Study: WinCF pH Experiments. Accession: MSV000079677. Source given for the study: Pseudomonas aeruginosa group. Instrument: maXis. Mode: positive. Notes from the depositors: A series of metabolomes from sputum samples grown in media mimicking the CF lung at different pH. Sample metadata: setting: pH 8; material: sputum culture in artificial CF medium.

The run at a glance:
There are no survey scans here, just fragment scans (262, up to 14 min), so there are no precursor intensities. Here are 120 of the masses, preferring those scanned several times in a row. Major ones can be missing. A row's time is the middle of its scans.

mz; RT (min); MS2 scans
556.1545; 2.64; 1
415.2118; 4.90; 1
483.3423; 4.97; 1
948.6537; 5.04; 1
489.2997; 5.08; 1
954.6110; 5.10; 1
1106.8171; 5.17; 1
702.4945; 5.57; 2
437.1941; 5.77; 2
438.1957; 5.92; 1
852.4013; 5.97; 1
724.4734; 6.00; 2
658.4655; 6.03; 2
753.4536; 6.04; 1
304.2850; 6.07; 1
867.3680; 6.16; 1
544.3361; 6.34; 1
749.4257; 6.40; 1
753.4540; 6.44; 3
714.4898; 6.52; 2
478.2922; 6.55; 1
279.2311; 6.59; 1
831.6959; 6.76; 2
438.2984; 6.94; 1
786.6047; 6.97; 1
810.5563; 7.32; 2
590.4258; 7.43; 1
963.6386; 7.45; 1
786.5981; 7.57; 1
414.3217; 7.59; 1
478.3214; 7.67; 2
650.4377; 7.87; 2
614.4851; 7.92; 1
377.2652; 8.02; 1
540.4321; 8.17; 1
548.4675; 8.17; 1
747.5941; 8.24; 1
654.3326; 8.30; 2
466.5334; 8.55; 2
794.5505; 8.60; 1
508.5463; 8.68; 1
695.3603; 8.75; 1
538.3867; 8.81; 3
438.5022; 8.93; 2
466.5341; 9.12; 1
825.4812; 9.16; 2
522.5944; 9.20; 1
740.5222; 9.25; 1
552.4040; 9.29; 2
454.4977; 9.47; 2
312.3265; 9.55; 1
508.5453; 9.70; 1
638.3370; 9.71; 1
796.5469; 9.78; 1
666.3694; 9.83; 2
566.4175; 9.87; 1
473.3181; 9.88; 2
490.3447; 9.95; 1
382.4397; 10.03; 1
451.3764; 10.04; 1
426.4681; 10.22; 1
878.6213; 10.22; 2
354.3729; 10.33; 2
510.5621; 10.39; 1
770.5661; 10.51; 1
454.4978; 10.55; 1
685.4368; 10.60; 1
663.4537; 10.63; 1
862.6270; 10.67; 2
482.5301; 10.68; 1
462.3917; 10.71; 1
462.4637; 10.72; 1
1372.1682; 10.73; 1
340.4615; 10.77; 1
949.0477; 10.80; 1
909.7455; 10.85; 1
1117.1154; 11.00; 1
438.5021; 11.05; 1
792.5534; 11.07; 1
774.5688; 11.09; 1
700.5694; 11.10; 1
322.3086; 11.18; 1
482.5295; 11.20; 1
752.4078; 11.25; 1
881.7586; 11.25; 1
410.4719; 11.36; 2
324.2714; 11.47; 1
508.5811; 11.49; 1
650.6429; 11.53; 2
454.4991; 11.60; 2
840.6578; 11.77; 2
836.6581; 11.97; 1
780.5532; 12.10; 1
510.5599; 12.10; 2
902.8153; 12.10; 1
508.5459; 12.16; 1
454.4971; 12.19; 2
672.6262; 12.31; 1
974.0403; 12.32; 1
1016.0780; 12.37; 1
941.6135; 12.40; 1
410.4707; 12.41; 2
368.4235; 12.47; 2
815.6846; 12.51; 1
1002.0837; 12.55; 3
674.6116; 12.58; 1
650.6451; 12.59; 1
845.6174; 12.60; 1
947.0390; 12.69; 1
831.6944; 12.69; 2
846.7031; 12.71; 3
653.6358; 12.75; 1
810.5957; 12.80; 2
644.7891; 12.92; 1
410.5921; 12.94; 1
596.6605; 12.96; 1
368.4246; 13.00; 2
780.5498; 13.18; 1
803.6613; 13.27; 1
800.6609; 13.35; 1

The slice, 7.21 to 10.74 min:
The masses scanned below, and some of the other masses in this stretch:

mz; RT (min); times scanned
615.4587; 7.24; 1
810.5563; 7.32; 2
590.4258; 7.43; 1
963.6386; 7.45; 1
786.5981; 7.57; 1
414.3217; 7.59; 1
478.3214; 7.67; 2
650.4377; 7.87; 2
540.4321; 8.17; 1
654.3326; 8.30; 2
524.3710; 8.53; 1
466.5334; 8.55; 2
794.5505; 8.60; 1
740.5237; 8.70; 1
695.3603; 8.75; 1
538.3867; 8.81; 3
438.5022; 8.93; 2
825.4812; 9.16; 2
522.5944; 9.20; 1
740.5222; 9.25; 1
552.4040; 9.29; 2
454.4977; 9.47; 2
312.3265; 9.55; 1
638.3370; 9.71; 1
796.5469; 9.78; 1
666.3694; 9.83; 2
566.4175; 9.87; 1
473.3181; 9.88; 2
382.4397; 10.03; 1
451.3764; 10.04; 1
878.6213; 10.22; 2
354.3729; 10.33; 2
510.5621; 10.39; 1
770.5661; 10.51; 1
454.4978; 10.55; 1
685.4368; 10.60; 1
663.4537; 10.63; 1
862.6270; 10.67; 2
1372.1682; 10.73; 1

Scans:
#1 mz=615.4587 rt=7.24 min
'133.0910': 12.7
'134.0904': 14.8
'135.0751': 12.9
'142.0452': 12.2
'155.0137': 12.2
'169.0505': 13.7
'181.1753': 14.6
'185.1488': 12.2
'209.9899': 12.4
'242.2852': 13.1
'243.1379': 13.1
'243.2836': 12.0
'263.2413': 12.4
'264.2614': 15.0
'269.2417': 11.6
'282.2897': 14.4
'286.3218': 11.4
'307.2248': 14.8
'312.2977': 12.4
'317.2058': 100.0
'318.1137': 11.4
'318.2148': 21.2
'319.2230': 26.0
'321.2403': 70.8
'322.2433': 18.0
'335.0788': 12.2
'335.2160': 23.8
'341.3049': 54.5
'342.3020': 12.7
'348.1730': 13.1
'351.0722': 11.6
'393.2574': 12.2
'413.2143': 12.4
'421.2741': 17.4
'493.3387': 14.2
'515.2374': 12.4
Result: Tentative composition C36H64NaO6+.

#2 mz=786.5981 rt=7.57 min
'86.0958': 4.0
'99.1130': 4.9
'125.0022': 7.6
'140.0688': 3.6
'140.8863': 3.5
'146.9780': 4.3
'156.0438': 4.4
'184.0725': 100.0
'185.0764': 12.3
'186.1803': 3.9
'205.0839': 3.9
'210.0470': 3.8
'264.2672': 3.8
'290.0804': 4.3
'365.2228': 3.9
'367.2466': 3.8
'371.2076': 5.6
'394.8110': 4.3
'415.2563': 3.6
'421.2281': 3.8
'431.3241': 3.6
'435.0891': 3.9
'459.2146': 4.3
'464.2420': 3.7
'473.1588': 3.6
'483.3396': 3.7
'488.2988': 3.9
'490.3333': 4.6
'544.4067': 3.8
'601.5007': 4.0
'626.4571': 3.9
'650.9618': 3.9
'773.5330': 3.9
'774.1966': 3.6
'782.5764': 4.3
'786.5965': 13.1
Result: Ion formula C44H85NO8P+; adduct and structure open. Estimated probability 0.97. Likely class: Glycerophospholipids.
Assigned peaks: m/z 786.5965 C44H85NO8P+ precursor; m/z 184.0725 C5H15NO4P+; m/z 156.0438 C10H6NO+

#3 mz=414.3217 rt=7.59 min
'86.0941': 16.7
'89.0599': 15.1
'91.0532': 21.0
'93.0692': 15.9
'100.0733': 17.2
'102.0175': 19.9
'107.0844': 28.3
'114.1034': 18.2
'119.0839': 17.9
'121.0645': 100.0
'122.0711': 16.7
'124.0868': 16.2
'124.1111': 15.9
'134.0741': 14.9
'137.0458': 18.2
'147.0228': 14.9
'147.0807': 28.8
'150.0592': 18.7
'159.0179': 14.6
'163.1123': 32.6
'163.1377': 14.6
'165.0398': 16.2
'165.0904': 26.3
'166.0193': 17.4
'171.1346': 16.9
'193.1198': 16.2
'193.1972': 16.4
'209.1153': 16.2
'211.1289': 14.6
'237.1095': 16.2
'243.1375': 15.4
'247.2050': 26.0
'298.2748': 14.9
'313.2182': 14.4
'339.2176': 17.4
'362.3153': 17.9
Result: Low-mass fragments fit 163.1123 C11H15O+, 102.0175 C3H4NO3+, 93.0692 C7H9+, 89.0599 C4H9O2+. Commonly read as 89.0599 (polyethylene glycol unit), though other structures fit.

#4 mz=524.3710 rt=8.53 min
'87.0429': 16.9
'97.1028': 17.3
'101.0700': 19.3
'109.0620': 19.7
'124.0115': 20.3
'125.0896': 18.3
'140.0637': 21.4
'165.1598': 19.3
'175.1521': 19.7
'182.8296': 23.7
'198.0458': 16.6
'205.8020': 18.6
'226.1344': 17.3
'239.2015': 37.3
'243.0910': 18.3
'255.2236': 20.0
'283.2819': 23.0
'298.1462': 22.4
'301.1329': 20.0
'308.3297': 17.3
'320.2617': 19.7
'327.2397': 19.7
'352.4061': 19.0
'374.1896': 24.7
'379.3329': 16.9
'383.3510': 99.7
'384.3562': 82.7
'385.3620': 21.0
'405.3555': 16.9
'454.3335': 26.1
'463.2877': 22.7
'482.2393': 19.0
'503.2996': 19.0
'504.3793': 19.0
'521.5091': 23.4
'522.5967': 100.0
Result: Lipid: LPE 21:0 (C26H54NO7P, [M+H]+).
Assigned peaks: m/z 383.3510 C24H47O3+; m/z 379.3329 C21H48O3P+; m/z 308.3297 C21H42N+; m/z 239.2015 C15H27O2+

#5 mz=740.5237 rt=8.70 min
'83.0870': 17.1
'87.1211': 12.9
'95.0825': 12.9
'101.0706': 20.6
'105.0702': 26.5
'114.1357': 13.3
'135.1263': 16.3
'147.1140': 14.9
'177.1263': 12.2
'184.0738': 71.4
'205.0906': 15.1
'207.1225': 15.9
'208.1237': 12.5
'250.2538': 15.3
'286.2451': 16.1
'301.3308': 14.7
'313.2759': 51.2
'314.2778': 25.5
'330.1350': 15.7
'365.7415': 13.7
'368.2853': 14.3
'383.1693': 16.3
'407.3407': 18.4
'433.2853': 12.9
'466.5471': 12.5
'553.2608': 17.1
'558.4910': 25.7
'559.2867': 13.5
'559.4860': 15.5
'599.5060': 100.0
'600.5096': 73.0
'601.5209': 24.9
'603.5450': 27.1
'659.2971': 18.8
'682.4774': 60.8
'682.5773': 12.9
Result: Ion formula C41H75NO8P+; adduct and structure open. Estimated probability 0.98. Likely class: Glycerophospholipids.
Assigned peaks: m/z 682.4774 C38H69NO7P+ (loss of C3H6O); m/z 601.5209 C39H69O4+; m/z 600.5096 C35H71NO4P+; m/z 599.5060 C39H67O4+; m/z 433.2853 C26H42O3P+; m/z 330.1350 C18H20NO5+; m/z 313.2759 C22H35N+•; m/z 250.2538 C17H32N+; m/z 207.1225 C9H19O5+; m/z 184.0738 C5H15NO4P+; m/z 177.1263 C12H17O+; m/z 105.0702 C8H9+

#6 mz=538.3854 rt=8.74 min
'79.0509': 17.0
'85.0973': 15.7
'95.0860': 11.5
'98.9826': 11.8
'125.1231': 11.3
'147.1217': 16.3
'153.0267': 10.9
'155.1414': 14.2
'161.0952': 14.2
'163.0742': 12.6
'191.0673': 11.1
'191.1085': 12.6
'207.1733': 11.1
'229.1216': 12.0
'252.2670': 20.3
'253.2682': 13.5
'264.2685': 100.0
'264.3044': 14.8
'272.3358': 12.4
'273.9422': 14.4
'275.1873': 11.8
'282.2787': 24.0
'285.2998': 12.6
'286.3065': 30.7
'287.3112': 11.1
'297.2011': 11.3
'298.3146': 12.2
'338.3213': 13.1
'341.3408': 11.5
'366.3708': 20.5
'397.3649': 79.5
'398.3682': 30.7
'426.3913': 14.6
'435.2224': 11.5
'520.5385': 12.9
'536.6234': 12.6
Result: LPE 22:0, C27H56NO7P, [M+H]+; lysophosphatidylethanolamine by its class-specific fragments.
Assigned peaks: m/z 426.3913 C26H52NO3+; m/z 397.3649 C25H49O3+; m/z 366.3708 C24H48NO+; m/z 341.3408 C22H45O2+; m/z 282.2787 C18H36NO+; m/z 275.1873 C17H25NO2+•; m/z 264.2685 C18H34N+; m/z 252.2670 C17H34N+; m/z 229.1216 C15H17O2+; m/z 207.1733 C14H23O+; m/z 163.0742 C10H11O2+; m/z 161.0952 C11H13O+; m/z 95.0860 C7H11+

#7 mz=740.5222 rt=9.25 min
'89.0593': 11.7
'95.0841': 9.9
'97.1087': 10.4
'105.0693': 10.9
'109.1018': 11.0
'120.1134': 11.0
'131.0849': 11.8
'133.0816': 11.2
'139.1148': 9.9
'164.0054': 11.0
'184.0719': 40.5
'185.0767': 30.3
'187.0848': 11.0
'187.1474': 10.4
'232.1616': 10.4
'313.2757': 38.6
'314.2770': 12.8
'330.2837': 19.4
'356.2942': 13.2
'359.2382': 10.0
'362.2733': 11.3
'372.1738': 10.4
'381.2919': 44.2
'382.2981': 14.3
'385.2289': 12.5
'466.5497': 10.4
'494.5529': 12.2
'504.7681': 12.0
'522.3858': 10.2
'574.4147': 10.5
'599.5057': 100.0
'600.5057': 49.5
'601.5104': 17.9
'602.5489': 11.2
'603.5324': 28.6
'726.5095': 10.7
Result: Ion formula C41H75NO8P+; adduct and structure open. Estimated probability 0.98. Likely class: Glycerophospholipids.
Assigned peaks: m/z 726.5095 C40H73NO8P+ (loss of CH2); m/z 603.5324 C39H71O4+; m/z 602.5489 C39H72NO3+; m/z 599.5057 C39H67O4+; m/z 574.4147 C35H59O4P+•; m/z 522.3858 C31H55O4P+•; m/z 359.2382 C26H31O+; m/z 356.2942 C24H38NO+; m/z 313.2757 C22H35N+•; m/z 187.1474 C14H19+; m/z 131.0849 C10H11+; m/z 109.1018 C8H13+; m/z 105.0693 C8H9+

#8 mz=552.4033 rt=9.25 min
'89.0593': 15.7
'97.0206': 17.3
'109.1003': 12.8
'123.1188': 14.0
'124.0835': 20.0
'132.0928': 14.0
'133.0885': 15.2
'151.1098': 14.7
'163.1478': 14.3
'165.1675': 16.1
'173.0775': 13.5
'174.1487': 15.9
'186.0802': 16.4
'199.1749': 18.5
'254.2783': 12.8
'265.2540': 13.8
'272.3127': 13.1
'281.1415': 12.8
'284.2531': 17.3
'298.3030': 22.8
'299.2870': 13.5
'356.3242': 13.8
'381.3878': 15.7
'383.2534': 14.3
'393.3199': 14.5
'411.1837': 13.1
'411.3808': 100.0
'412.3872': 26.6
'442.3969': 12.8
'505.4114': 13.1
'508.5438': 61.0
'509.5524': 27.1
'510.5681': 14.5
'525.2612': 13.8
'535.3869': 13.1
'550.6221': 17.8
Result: LPE 23:0, C28H58NO7P, [M+H]+; lysophosphatidylethanolamine by its class-specific fragments.
Assigned peaks: m/z 411.3808 C26H51O3+; m/z 383.2534 C18H40O6P+; m/z 265.2540 C18H33O+; m/z 174.1487 C9H20NO2+; m/z 163.1478 C12H19+; m/z 109.1003 C8H13+

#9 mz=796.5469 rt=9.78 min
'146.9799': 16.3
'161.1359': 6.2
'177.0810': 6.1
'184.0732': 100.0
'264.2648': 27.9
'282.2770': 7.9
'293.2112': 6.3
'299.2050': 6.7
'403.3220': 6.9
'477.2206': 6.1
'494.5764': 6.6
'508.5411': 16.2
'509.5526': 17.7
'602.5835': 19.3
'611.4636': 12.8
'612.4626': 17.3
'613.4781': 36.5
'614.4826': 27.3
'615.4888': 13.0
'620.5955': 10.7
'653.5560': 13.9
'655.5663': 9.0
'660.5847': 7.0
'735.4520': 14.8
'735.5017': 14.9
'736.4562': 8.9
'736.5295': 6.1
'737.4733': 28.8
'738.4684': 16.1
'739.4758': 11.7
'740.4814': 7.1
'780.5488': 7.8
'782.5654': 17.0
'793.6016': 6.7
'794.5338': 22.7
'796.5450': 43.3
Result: Likely formula C44H78NO9P ([M+H]+, ion C44H79NO9P+). Estimated probability 0.74. Likely class: Glycerophospholipids.
Assigned peaks: m/z 796.5450 C44H79NO9P+ precursor; m/z 740.4814 C40H71NO9P+ (loss of C4H8); m/z 739.4758 C40H70NO9P+•; m/z 738.4684 C40H69NO9P+ (loss of C4H10); m/z 737.4733 C41H70O9P+ (loss of C3H9N); m/z 736.5295 C42H75NO7P+ (loss of C2H4O2); m/z 655.5663 C43H75O4+; m/z 602.5835 C40H76NO2+; m/z 403.3220 C26H43O3+; m/z 293.2112 C18H29O3+; m/z 282.2770 C18H36NO+; m/z 184.0732 C5H15NO4P+; m/z 146.9799 C3HNO6+•

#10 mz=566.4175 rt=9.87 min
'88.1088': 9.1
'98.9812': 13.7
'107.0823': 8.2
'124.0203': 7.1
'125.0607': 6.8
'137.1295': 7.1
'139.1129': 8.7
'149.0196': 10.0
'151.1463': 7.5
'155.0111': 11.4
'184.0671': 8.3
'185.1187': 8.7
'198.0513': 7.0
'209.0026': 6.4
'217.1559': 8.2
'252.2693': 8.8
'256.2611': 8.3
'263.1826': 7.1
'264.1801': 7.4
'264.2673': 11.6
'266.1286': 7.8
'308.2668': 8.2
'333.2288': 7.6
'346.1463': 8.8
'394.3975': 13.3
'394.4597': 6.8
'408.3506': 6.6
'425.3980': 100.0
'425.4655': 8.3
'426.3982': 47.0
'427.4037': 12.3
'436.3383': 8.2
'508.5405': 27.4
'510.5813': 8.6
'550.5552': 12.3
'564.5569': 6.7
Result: LPE 24:0, C29H60NO7P, [M+H]+; lysophosphatidylethanolamine by its class-specific fragments.
Assigned peaks: m/z 425.3980 C27H53O3+; m/z 264.2673 C18H34N+; m/z 252.2693 C17H34N+; m/z 198.0513 C5H13NO5P+; m/z 155.0111 C3H8O5P+

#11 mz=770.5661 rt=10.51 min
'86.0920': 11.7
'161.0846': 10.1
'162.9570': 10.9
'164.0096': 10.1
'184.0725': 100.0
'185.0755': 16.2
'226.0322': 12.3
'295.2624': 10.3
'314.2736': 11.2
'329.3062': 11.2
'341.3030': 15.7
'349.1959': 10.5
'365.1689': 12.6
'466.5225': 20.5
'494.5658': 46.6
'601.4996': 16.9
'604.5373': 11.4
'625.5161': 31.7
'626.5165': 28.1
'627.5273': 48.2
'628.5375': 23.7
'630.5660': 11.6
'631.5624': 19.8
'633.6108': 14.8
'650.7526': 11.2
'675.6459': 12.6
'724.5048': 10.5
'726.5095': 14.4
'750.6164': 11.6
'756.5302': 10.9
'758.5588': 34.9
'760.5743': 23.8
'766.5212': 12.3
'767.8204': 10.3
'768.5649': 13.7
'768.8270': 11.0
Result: Tentative composition C43H81NO8P+. Estimated probability 0.77. Likely class: Glycerophospholipids. This scan alone may not settle the call.
Assigned peaks: m/z 726.5095 C40H73NO8P+ (loss of C3H8); m/z 724.5048 C41H73O8P+•; m/z 631.5624 C41H75O4+; m/z 626.5165 C40H68NO4+; m/z 494.5658 C34H72N+; m/z 349.1959 C27H25+; m/z 341.3030 C21H41O3+; m/z 329.3062 C20H41O3+; m/z 295.2624 C19H35O2+; m/z 184.0725 C5H15NO4P+; m/z 164.0096 C4H7NO4P+

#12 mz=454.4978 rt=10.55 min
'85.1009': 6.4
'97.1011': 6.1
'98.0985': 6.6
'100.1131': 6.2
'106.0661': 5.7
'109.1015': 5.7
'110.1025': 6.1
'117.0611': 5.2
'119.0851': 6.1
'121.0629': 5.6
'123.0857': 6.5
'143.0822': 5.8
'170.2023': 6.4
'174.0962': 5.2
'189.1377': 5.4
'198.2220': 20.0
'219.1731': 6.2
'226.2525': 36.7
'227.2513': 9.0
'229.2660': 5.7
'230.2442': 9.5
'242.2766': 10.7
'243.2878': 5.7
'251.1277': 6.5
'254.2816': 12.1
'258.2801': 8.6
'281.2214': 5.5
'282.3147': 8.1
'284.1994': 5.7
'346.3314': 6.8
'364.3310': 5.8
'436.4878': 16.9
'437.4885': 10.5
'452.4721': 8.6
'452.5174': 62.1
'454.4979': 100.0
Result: Tentative composition C30H64NO+.

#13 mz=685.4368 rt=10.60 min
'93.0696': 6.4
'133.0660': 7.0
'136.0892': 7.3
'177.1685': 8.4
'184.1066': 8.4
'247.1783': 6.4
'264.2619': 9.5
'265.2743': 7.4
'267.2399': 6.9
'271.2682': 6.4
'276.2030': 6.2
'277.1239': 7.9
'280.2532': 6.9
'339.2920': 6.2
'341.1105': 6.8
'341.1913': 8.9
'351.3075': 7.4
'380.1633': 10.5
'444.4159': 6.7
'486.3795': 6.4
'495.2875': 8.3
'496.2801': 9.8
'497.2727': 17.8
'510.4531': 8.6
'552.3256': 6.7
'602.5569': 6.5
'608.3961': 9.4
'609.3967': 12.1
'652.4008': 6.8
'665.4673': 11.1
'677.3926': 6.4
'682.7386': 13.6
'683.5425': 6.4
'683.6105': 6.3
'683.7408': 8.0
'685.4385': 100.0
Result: Ion formula C42H63NaO4P+; adduct and structure open. This ion alone may not settle the call.

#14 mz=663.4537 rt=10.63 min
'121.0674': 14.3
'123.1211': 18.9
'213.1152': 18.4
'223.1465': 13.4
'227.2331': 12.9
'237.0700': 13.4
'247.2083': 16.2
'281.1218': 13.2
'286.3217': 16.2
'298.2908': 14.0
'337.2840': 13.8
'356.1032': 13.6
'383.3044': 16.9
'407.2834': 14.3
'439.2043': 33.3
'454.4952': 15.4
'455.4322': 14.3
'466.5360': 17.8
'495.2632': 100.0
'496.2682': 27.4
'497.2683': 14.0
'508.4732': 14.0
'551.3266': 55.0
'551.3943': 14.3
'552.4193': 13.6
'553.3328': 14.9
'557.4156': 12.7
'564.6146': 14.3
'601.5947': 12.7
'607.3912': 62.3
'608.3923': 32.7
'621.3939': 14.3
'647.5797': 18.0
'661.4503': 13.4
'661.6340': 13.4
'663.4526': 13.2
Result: [M+H]+ of C42H63O4P; best candidate, uncertain: Tris(2,4-di-tert-butylphenyl)phosphate, CC(C)(C)c1ccc(OP(=O)(Oc2ccc(C(C)(C)C)cc2C(C)(C)C)Oc2ccc(C(C)(C)C)cc2C(C)(C)C)c(C(C)(C)C)c1. Some main peaks are unassigned, so the spectrum may be mixed.

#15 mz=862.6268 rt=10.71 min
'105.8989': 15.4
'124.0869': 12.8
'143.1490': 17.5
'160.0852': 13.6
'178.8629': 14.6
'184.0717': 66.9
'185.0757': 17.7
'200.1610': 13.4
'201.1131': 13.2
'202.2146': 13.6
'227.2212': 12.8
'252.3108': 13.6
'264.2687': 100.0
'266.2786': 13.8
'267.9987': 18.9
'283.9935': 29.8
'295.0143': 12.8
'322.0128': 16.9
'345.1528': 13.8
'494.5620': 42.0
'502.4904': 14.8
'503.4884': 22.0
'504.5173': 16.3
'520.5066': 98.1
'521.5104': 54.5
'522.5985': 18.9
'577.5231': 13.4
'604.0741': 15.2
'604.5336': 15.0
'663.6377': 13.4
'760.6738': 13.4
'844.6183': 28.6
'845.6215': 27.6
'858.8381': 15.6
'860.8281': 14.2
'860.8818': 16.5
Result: phosphatidylcholine; PC 42:6; C50H88NO8P; [M+H]+.
Assigned peaks: m/z 844.6183 C50H87NO7P+ (loss of H2O); m/z 577.5231 C40H67NO+•; m/z 522.5985 C36H76N+; m/z 521.5104 C38H65+; m/z 520.5066 C34H66NO2+; m/z 494.5620 C34H72N+; m/z 283.9935 C10H7NO7P+; m/z 267.9987 C10H7NO6P+; m/z 264.2687 C18H34N+; m/z 201.1131 C10H17O4+

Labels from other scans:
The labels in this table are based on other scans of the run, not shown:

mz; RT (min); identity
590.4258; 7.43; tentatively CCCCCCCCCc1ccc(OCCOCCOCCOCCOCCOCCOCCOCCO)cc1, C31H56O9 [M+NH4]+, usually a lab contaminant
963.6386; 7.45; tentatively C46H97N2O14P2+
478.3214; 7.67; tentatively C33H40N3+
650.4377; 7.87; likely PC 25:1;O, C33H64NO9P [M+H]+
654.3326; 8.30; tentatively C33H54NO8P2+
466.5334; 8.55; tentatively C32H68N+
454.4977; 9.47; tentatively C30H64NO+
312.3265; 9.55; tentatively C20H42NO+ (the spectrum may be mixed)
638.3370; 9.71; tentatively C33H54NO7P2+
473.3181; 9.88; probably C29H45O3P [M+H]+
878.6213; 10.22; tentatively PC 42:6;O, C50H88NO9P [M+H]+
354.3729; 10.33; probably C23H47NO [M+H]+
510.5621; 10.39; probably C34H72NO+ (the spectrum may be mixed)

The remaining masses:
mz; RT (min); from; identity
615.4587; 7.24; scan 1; tentatively C36H64NaO6+
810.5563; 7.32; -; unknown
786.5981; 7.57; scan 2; C44H85NO8P+
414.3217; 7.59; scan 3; unknown
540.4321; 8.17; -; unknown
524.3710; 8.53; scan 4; LPE 21:0, C26H54NO7P [M+H]+
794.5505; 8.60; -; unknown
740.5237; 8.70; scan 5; C41H75NO8P+
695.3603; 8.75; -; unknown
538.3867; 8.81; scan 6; LPE 22:0, C27H56NO7P [M+H]+
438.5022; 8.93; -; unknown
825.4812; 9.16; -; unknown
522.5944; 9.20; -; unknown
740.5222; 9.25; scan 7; C41H75NO8P+
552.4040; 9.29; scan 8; LPE 23:0, C28H58NO7P [M+H]+
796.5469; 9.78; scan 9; probably C44H78NO9P [M+H]+
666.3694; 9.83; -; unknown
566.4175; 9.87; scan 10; LPE 24:0, C29H60NO7P [M+H]+
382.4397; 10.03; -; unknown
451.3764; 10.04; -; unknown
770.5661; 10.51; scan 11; tentatively C43H81NO8P+
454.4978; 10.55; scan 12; tentatively C30H64NO+
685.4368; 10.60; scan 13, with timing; probably [M+Na]+ of the molecule that gives 663.4537 (tentatively Tris(2,4-di-tert-butylphenyl)phosphate), usually a lab contaminant
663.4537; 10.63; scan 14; tentatively Tris(2,4-di-tert-butylphenyl)phosphate, C42H63O4P [M+H]+ (the spectrum may be mixed), usually a lab contaminant
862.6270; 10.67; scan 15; PC 42:6, C50H88NO8P [M+H]+
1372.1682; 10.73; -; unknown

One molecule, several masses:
- At 10.63 min, 2 masses probably come from one molecule, tentatively Tris(2,4-di-tert-butylphenyl)phosphate (C42H63O4P), usually a lab contaminant: 663.4537 [M+H]+ and 685.4368 [M+Na]+.